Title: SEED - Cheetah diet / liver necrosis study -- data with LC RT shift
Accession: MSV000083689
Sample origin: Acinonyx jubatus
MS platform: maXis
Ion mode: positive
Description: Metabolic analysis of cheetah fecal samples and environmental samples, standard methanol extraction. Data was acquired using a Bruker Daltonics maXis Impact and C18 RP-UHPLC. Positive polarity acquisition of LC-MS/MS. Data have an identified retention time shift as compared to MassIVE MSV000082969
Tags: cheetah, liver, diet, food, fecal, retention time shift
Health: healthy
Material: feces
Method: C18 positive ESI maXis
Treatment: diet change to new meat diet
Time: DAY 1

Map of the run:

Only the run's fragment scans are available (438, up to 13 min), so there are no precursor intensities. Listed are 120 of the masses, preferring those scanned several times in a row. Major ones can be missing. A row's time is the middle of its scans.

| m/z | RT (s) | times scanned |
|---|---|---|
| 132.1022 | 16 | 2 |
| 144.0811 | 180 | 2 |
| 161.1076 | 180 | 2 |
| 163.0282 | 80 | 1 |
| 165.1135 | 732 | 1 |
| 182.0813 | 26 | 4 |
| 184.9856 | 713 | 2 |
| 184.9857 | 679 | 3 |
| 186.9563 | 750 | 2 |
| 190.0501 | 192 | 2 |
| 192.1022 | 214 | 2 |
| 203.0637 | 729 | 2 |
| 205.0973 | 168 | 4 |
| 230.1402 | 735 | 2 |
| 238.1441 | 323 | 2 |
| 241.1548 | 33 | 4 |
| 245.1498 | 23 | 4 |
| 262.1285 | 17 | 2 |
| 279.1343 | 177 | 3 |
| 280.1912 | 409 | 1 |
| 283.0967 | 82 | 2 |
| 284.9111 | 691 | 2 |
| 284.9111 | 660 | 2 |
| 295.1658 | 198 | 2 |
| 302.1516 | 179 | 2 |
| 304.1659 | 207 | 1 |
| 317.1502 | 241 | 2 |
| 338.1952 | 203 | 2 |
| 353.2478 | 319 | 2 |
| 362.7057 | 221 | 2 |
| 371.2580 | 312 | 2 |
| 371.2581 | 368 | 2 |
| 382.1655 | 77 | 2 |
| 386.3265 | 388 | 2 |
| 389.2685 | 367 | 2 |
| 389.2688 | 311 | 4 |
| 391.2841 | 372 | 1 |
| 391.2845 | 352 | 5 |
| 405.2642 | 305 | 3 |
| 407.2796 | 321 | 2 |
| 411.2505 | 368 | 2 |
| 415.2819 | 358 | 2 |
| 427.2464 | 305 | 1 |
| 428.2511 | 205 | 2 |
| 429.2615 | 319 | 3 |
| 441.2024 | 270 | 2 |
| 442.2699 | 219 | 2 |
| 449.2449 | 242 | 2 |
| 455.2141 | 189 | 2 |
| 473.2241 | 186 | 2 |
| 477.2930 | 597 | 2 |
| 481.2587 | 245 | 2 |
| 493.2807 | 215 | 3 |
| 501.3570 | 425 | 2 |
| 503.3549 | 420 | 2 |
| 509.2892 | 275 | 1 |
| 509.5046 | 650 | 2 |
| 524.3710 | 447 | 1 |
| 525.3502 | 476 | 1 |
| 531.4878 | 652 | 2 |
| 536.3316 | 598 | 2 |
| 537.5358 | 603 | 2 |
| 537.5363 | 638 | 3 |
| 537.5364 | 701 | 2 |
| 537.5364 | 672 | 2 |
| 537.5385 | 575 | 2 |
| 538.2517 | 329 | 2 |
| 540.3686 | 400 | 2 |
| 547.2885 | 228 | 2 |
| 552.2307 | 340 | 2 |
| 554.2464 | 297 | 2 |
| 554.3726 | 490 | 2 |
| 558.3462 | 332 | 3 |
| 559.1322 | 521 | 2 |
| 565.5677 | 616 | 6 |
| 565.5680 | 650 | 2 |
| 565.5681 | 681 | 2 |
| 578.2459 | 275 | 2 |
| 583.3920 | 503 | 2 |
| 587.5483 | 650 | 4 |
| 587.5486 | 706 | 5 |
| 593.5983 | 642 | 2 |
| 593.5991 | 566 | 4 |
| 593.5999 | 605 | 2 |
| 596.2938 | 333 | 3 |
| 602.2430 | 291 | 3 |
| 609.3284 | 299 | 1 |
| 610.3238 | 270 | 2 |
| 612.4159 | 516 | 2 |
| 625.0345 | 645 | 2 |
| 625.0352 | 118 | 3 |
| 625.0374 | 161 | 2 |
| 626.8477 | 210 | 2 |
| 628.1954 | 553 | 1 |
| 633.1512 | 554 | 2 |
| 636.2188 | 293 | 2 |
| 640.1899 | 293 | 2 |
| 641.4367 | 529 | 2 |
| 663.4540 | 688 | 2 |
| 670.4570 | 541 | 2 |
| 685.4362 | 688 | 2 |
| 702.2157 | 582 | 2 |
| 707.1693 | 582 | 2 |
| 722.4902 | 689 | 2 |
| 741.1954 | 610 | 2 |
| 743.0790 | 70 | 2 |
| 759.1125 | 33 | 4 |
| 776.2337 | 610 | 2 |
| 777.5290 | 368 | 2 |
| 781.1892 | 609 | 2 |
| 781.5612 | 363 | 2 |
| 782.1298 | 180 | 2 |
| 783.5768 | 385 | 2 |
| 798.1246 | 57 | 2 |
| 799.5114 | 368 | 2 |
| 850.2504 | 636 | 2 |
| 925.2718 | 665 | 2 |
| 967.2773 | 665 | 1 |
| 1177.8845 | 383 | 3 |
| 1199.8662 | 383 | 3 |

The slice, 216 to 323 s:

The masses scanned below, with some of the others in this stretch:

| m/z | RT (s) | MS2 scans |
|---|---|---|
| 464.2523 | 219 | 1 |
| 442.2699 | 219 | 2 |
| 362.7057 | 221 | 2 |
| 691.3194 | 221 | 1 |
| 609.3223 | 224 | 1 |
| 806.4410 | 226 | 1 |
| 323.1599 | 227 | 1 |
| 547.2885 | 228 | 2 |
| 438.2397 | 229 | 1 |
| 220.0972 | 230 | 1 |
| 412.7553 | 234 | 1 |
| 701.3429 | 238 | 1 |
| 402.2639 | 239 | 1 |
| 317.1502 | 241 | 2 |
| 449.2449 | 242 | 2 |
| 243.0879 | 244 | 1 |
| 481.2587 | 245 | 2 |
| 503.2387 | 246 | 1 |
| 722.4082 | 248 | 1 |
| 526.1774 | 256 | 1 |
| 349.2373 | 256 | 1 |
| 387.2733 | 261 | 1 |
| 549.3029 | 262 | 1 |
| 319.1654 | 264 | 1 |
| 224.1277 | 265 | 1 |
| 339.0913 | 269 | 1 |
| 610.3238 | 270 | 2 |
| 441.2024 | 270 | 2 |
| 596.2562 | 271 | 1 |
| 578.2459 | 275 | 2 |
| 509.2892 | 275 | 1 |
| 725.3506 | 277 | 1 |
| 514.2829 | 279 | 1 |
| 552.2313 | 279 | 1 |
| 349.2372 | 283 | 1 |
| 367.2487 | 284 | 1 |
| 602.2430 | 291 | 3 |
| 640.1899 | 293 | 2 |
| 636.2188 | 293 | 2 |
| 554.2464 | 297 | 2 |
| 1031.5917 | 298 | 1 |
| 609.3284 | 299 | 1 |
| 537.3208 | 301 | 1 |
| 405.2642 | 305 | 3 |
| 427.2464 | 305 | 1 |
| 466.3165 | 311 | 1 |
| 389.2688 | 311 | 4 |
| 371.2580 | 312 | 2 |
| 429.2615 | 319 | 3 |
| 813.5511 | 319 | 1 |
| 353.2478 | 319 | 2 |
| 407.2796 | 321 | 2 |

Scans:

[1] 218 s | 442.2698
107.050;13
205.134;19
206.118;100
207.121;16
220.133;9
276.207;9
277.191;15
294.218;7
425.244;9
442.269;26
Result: C25H36N3O4+; most likely C25H35N3O4 as [M+H]+. No structure assigned. Class: Phenols.
Candidates for C25H35N3O4 [M+H]+, with the chance of each:
- 11% NCCCCN(CCCNC(=O)CCc1ccc(O)cc1)C(=O)CCc1ccc(O)cc1 (in silico)
- 5% O=C(CCc1ccc(O)cc1)NCCCCNCCCNC(=O)CCc1ccc(O)cc1 (in silico)
- 84% other

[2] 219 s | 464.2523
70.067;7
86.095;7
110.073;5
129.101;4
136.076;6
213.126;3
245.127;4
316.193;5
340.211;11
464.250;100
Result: Elutes with scan 1, and together they fit one molecule, C25H35N3O4, as [M+H]+ there and [M+Na]+ here. From this scan alone: Best ion formula, uncertain: C22H34N5O6+. This scan alone may not settle the call.
Candidates for C22H33N5O6 [M+H]+, with the chance of each:
- 12% CC(C)CC(N)C(=O)NC(CCC(N)=O)C(=O)NCC(=O)NC(Cc1ccccc1)C(=O)O (in silico)
- 88% other

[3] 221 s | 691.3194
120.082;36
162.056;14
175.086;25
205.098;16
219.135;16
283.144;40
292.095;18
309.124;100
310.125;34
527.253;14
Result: Best ion formula, uncertain: C33H47N4O12+.

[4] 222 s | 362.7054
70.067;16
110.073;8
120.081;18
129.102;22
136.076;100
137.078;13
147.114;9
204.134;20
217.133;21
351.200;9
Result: Fragments with one fitting formula: 120.081 C8H10N+.

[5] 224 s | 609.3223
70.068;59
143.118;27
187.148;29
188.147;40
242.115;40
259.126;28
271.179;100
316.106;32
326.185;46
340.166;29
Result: C26H46N6NaO9+; most likely C26H46N6O9 as [M+Na]+. No structure assigned. Another ion of the same compound would help confirm this.

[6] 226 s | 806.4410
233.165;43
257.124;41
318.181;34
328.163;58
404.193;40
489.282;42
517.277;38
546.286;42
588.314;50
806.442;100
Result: C37H60N9O11+; most likely C37H59N9O11 as [M+H]+. No structure assigned.

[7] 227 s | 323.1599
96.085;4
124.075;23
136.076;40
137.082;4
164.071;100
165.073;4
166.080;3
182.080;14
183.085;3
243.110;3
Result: Best ion formula, uncertain: C16H23N2O5+.

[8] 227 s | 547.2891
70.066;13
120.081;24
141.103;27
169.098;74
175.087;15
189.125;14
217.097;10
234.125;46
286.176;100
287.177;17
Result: C26H39N6O7+; most likely C26H38N6O7 as [M+H]+. No structure assigned. Class: Polypeptides.
Candidates for C26H38N6O7 [M+H]+, with the chance of each:
- 23% CC(NC(=O)C1CCCN1C(=O)C(Cc1ccccc1)NC(=O)C(N)CC(N)=O)C(=O)NC(C(=O)O)C(C)C (in silico)
- 77% other

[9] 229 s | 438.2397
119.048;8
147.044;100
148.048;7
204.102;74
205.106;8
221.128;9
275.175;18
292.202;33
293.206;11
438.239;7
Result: Dicoumaroyl Spermidine, C25H31N3O4, [M+H]+, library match (level 2). SMILES O=C(C=Cc1ccc(O)cc1)NCCCCNCCCNC(=O)C=Cc1ccc(O)cc1. (Benzenoids / Benzene and substituted derivatives)

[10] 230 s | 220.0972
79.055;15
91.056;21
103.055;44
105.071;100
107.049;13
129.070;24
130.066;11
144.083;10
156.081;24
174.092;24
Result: Ion formula C12H14NO3+; adduct and structure open.

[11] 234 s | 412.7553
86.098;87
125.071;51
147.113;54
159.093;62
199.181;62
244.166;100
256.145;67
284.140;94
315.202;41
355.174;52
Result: Fragments with one fitting formula: 147.113 C6H15N2O2+, 125.071 C6H9N2O+.

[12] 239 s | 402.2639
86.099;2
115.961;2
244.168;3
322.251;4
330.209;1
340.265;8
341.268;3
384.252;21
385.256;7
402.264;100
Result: C24H36NO4+; most likely C24H35NO4 as [M+H]+. No structure assigned. This scan alone may not settle the call.
Candidates for C24H35NO4 [M+H]+, with the chance of each:
- 5% Aspochalasin D, CC1=CC2C=C(C)C(C)C3C(CC(C)C)N=C(O)C23C(=O)C=CC(O)C(O)CC1
- 3% Aspergillin PZ, CC1=CC2C3C(CC(=O)C24C(=O)NC(CC(C)C)C4C1C)C1OC3(C)CCC1O
- 3% Aspochalasin M, CC1=CC2C=C(C)C(C)C3C(CC(C)C)NC(=O)C23C(=O)CCC(O)C(=O)CC1
- 89% other

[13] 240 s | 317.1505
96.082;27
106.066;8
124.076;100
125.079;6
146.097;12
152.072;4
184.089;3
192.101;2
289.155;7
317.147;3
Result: C17H21N2O4+; most likely C17H20N2O4 as [M+H]+. No structure assigned. Class: Carboxylic acids and derivatives.

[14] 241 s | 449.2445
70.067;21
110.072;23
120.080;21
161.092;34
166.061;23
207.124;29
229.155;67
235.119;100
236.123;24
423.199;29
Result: Likely magnesium adduct ion: MgC17H37N4O8+.

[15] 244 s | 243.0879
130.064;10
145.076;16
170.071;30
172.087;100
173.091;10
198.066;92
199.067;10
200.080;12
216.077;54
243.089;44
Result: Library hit: lumichrome; C12H10N4O2; [M+H]+; Cc1cc2nc3nc(O)nc(O)c3nc2cc1C. Class: Pteridines and derivatives.

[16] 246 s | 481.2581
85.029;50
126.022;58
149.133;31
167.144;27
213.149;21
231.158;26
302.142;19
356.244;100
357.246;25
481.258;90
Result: C21H41N2O8S+; most likely C21H40N2O8S as [M+H]+. No structure assigned. Class: Fatty Acyls.
Candidates for C21H40N2O8S [M+H]+, with the chance of each:
- 22% C[N+](C)(C)CC(CC(=O)[O-])OC(=O)CCCCCCCCCCC(=O)NCCS(=O)(=O)O (in silico)
- 78% other

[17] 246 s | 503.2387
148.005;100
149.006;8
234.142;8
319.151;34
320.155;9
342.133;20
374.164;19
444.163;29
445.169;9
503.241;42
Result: Appears at about the same time as scan 16, and together they fit one molecule, C21H40N2O8S, as [M+H]+ there and [M+Na]+ here. The ion is then C21H40N2NaO8S+.
Candidates for C21H40N2O8S [M+Na]+, with the chance of each:
- 22% C[N+](C)(C)CC(CC(=O)[O-])OC(=O)CCCCCCCCCCC(=O)NCCS(=O)(=O)O (in silico)
- 78% other

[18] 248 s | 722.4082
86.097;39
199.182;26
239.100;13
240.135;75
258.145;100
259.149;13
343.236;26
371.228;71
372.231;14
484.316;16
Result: C34H56N7O10+; most likely C34H55N7O10 as [M+H]+. No structure assigned. Class: Polypeptides.

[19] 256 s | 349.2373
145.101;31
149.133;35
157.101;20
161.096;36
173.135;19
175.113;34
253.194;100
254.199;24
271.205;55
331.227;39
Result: Precursor loses H2O to 331.227. C21H33O4+; most likely C21H32O4 as [M+H]+. No structure assigned.
Candidates for C21H32O4 [M+H]+, with the chance of each:
- 44% CC(=O)C1(O)CCC2C3CCC4CC(O)CCC4(C)C3C(=O)CC21C
- 30% Alfadolone, CC12CC(=O)C3C(CCC4CC(O)CCC43C)C1CCC2C(=O)CO
- 6% CC(=O)C1(O)CCC2C3CC(=O)C4CC(O)CCC4(C)C3CCC21C
- 20% other

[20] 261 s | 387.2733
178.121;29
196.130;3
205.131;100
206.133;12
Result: Ion formula C20H36N4NaO2+; adduct and structure open.

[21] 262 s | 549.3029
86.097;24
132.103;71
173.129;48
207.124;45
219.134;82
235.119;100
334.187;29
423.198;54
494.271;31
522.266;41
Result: Fragments with one fitting formula: 173.129 C8H17N2O2+.

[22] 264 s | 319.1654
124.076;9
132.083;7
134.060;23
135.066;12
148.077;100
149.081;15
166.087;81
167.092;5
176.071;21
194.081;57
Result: C17H23N2O4+; most likely C17H22N2O4 as [M+H]+. No structure assigned.

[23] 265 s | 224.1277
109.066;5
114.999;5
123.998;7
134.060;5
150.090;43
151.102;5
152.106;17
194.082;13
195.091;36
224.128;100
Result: Best ion formula, uncertain: C12H18NO3+. This spectrum alone may not be enough to confirm it.

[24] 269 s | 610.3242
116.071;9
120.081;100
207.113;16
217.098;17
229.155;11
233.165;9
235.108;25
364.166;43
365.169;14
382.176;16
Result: C32H44N5O7+; most likely C32H43N5O7 as [M+H]+. No structure assigned. Class: Polypeptides.
Candidates for C32H43N5O7 [M+H]+, with the chance of each:
- 14% CC(C)CC(NC(=O)C(Cc1ccccc1)NC(=O)C(CO)NC(=O)C(N)Cc1ccccc1)C(=O)N1CCCC1C(=O)O (in silico)
- 10% CCC(C)C(NC(=O)C(Cc1ccccc1)NC(=O)C(CO)NC(=O)C(N)Cc1ccccc1)C(=O)N1CCCC1C(=O)O (in silico)
- 76% other

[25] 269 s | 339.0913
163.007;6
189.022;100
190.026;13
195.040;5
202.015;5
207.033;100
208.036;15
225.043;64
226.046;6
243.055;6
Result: Reads as siloxane background ion.

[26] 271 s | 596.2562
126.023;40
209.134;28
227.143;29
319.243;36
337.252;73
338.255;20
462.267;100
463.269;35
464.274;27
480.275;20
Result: Tentatively 3-Sulfocholyltaurine, CC(CCC(=O)NCCS(=O)(=O)O)C1CCC2C3C(O)CC4CC(OS(=O)(=O)O)CCC4(C)C3CC(O)C12C or a related isomer (C26H45NO10S2, [M+H]+).
Candidates for C26H45NO10S2 [M+H]+, with the chance of each:
- 40% 3-Sulfocholyltaurine, CC(CCC(=O)NCCS(=O)(=O)O)C1CCC2C3C(O)CC4CC(OS(=O)(=O)O)CCC4(C)C3CC(O)C12C
- 13% CC(CCC(=O)NCCS(=O)(=O)O)C1CCC2C3C(OS(=O)(=O)O)CC4CC(O)CCC4(C)C3CC(O)C12C
- 6% CC(CCC(=O)NCCS(=O)(=O)O)C1CCC2C3C(OS(=O)(=O)O)C(O)C4CC(O)CCC4(C)C3CCC12C
- 41% other

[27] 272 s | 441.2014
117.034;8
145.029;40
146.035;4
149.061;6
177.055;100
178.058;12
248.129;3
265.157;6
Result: C24H28N2O6, [M+H]+: Diferuloyl putrescine or an isomer (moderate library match). COc1cc(C=CC(=O)NCCCCNC(=O)C=Cc2ccc(O)c(OC)c2)ccc1O

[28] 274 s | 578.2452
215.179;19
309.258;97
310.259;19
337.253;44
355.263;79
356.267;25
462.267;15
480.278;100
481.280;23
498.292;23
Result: C26H44NO9S2+; most likely C26H43NO9S2 as [M+H]+. No structure assigned.
Candidates for C26H43NO9S2 [M+H]+, with the chance of each:
- 15% CC(CCC(=O)NCCS(=O)(=O)O)C1CCC2C3CCC4CC(OS(=O)(=O)O)CCC4(C)C3CC(=O)C12C (in silico)
- 85% other

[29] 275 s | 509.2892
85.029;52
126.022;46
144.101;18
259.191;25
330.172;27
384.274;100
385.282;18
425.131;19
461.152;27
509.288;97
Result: C23H45N2O8S+; most likely C23H44N2O8S as [M+H]+. No structure assigned. Class: Fatty Acyls.
Candidates for C23H44N2O8S [M+H]+, with the chance of each:
- 23% C[N+](C)(C)CC(CC(=O)[O-])OC(=O)CCCCCCCCCCCCC(=O)NCCS(=O)(=O)O (in silico)
- 77% other

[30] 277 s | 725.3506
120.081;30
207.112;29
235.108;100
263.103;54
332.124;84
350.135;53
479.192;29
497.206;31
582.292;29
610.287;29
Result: C36H49N6O10+; most likely C36H48N6O10 as [M+H]+. No structure assigned.

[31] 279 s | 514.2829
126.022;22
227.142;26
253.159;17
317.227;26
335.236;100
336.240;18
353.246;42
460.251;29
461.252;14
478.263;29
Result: Precursor loses 2 H2O to 478.263, 3 H2O to 460.251. Tentatively 7-oxo-taurodeoxycholate, CC(CCC(=O)NCCS(=O)(=O)O)C1CCC2C3C(=O)CC4CC(O)CCC4(C)C3CC(O)C12C (C26H43NO7S, [M+H]+). Class: Steroids and steroid derivatives.
Candidates for C26H43NO7S [M+H]+, with the chance of each:
- 70% 7-oxo-taurodeoxycholate, CC(CCC(=O)NCCS(=O)(=O)O)C1CCC2C3C(=O)CC4CC(O)CCC4(C)C3CC(O)C12C
- 30% other

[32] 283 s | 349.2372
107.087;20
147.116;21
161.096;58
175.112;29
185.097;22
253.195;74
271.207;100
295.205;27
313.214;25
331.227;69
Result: Precursor loses H2O to 331.227, 3 H2O to 295.205. Tentatively Alfadolone, CC12CC(=O)C3C(CCC4CC(O)CCC43C)C1CCC2C(=O)CO (C21H32O4, [M+H]+). Class: Steroids and steroid derivatives.
Candidates for C21H32O4 [M+H]+, with the chance of each:
- 51% Alfadolone, CC12CC(=O)C3C(CCC4CC(O)CCC43C)C1CCC2C(=O)CO
- 19% CC(=O)C1(O)CCC2C3CCC4CC(O)CCC4(C)C3C(=O)CC21C
- 5% CC12CCC3C(CCC4=CC(=O)CC(O)C43C)C1CCC2C(O)CO
- 3% CC(=O)C1CCC2C3CCC4CC(O)C(O)CC4(C)C3C(=O)CC12C
- 22% other

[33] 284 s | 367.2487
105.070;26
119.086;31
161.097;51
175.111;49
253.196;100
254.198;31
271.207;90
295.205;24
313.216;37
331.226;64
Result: Tentatively Cortolone, CC12CCC(O)CC1CCC1C2C(=O)CC2(C)C1CCC2(O)C(O)CO (C21H34O5, [M+H]+).
Candidates for C21H34O5 [M+H]+, with the chance of each:
- 53% Cortolone, CC12CCC(O)CC1CCC1C2C(=O)CC2(C)C1CCC2(O)C(O)CO
- 47% other

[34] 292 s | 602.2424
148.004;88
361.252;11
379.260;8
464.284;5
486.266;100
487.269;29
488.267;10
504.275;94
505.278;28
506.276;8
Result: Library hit: CC(CCC(=O)NCCS(=O)(=O)O)C1CCC2C3CCC4CC(OS(=O)(=O)O)CCC4(C)C3CC(O)C12C; C26H45NO9S2; [M+Na]+.

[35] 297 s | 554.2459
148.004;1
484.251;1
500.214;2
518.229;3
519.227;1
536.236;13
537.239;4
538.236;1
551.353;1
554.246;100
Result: Precursor loses H2O to 536.236, 3 H2O to 500.214. Tentative formulas, best first: C27H37N3NaO8+, score 0.14.

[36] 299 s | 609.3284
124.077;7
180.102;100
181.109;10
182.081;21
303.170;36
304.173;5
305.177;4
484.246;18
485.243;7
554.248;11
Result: C33H45N4O7+; most likely C33H44N4O7 as [M+H]+. No structure assigned. Class: Tetrapyrroles and derivatives.

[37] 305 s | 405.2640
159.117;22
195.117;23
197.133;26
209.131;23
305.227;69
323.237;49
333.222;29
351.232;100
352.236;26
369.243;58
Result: [M+H]+ of 3a-7,12-diketo-cholanic-acid (C24H36O5); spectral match. C12CCC(C(C)CCC(=O)O)C1(C)C(=O)CC1C2C(=O)CC2CC(O)CCC21C

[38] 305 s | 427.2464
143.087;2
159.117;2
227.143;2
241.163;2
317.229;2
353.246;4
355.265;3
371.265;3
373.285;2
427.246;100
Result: Comes out with scan 37, and the two masses fit one molecule, C24H36O5, as [M+H]+ there and [M+Na]+ here. So this ion is probably C24H36NaO5+.
Candidates for C24H36O5 [M+Na]+, with the chance of each:
- 17% COC(=O)CC1C(Cc2cc(OC)c(C(C)C)c(OC)c2OC)=CCCC1(C)C
- 83% other

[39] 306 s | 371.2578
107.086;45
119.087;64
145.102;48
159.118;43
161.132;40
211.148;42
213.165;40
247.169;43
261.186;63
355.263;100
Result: Ion formula C24H35O3+; adduct and structure open.

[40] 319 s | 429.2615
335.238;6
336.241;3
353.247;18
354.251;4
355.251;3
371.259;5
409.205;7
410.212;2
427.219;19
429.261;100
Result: Ion formula C24H38NaO5+; adduct and structure open.

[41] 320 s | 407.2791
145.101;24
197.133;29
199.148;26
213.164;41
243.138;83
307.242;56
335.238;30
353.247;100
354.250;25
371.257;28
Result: [M+H]+, C24H38O5, CC(CCC(=O)O)C1CCC2C3C(O)CC4CC(O)CCC4(C)C3CC(=O)C12C, 3-alpha-7-beta-12-keto [level 2]

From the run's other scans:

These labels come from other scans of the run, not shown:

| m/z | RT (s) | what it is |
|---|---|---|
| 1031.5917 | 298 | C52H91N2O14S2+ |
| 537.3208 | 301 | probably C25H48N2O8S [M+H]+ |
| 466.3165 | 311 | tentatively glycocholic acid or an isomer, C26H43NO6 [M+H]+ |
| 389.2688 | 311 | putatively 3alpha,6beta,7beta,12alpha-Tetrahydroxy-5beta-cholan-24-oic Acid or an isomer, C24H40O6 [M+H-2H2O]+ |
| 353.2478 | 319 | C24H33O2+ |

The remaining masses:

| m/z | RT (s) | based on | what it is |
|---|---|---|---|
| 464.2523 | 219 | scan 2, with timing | tentatively C22H34N5O6+, though it may just be [M+Na]+ of the molecule that gives 442.2699 (C25H35N3O4) |
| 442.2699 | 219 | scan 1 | probably C25H35N3O4 [M+H]+ |
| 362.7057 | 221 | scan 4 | unknown |
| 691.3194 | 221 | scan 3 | tentatively C33H47N4O12+ |
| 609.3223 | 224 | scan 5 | probably C26H46N6O9 [M+Na]+ |
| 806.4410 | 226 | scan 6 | probably C37H59N9O11 [M+H]+ |
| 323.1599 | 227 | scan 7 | tentatively C16H23N2O5+ |
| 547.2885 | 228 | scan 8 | probably C26H38N6O7 [M+H]+ |
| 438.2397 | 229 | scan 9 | putatively Dicoumaroyl Spermidine, C25H31N3O4 [M+H]+ |
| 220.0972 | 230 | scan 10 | C12H14NO3+ |
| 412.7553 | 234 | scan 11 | unknown |
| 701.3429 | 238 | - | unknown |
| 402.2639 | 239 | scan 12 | probably C24H35NO4 [M+H]+ |
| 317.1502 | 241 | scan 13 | probably C17H20N2O4 [M+H]+ |
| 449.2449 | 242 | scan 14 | probably a magnesium adduct ion |
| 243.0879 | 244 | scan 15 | putatively lumichrome, C12H10N4O2 [M+H]+ |
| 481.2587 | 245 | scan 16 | probably C21H40N2O8S [M+H]+ |
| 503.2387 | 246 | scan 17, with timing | probably [M+Na]+ of the molecule that gives 481.2587 (C21H40N2O8S) |
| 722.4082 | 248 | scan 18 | probably C34H55N7O10 [M+H]+ |
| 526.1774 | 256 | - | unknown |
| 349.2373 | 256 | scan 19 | probably C21H32O4 [M+H]+ |
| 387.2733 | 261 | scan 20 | C20H36N4NaO2+ |
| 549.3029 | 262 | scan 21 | unknown |
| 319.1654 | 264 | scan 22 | probably C17H22N2O4 [M+H]+ |
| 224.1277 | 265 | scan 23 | tentatively C12H18NO3+ |
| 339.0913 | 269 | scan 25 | probably a siloxane background ion |
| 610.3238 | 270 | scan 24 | probably C32H43N5O7 [M+H]+ |
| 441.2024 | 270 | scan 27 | tentatively Diferuloyl putrescine or an isomer, C24H28N2O6 [M+H]+ |
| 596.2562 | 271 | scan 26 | tentatively 3-Sulfocholyltaurine or an isomer, C26H45NO10S2 [M+H]+ |
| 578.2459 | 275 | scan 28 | probably C26H43NO9S2 [M+H]+ |
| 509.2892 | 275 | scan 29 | probably C23H44N2O8S [M+H]+ |
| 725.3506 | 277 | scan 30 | probably C36H48N6O10 [M+H]+ |
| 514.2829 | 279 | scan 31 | tentatively 7-oxo-taurodeoxycholate, C26H43NO7S [M+H]+ |
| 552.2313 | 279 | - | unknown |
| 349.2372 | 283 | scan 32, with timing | tentatively Alfadolone, C21H32O4 [M+H]+, though it may just be [M+H-H2O]+ of the molecule that gives 367.2487 (tentatively Cortolone) |
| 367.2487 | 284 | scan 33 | tentatively Cortolone, C21H34O5 [M+H]+ |
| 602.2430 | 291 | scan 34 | putatively CC(CCC(=O)NCCS(=O)(=O)O)C1CCC2C3CCC4CC(OS(=O)(=O)O)CCC4(C)C3CC(O)C12C, C26H45NO9S2 [M+Na]+ |
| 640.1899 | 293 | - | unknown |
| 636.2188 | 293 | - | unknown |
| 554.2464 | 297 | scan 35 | unknown |
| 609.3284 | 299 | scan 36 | probably C33H44N4O7 [M+H]+ |
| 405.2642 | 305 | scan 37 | putatively 3a-7,12-diketo-cholanic-acid, C24H36O5 [M+H]+ |
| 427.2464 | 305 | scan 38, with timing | probably [M+Na]+ of the molecule that gives 405.2642 (putatively 3a-7,12-diketo-cholanic-acid) |
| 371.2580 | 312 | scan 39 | C24H35O3+ |
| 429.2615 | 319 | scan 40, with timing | probably [M+Na]+ of the molecule that gives 407.2796 (putatively 3-alpha-7-beta-12-keto) |
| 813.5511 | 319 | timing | probably [2M+H]+ of the molecule that gives 407.2796 (putatively 3-alpha-7-beta-12-keto) |
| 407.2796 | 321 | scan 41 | putatively 3-alpha-7-beta-12-keto, C24H38O5 [M+H]+ |

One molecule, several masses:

- At 245 s, 2 masses probably come from one molecule, C21H40N2O8S: 481.2587 [M+H]+ and 503.2387 [M+Na]+.
- At 305 s, 2 masses probably come from one molecule, putatively 3a-7,12-diketo-cholanic-acid (C24H36O5): 405.2642 [M+H]+ and 427.2464 [M+Na]+.
- At 321 s, 3 masses probably come from one molecule, putatively 3-alpha-7-beta-12-keto (C24H38O5): 407.2796 [M+H]+, 429.2615 [M+Na]+ and 813.5511 [2M+H]+.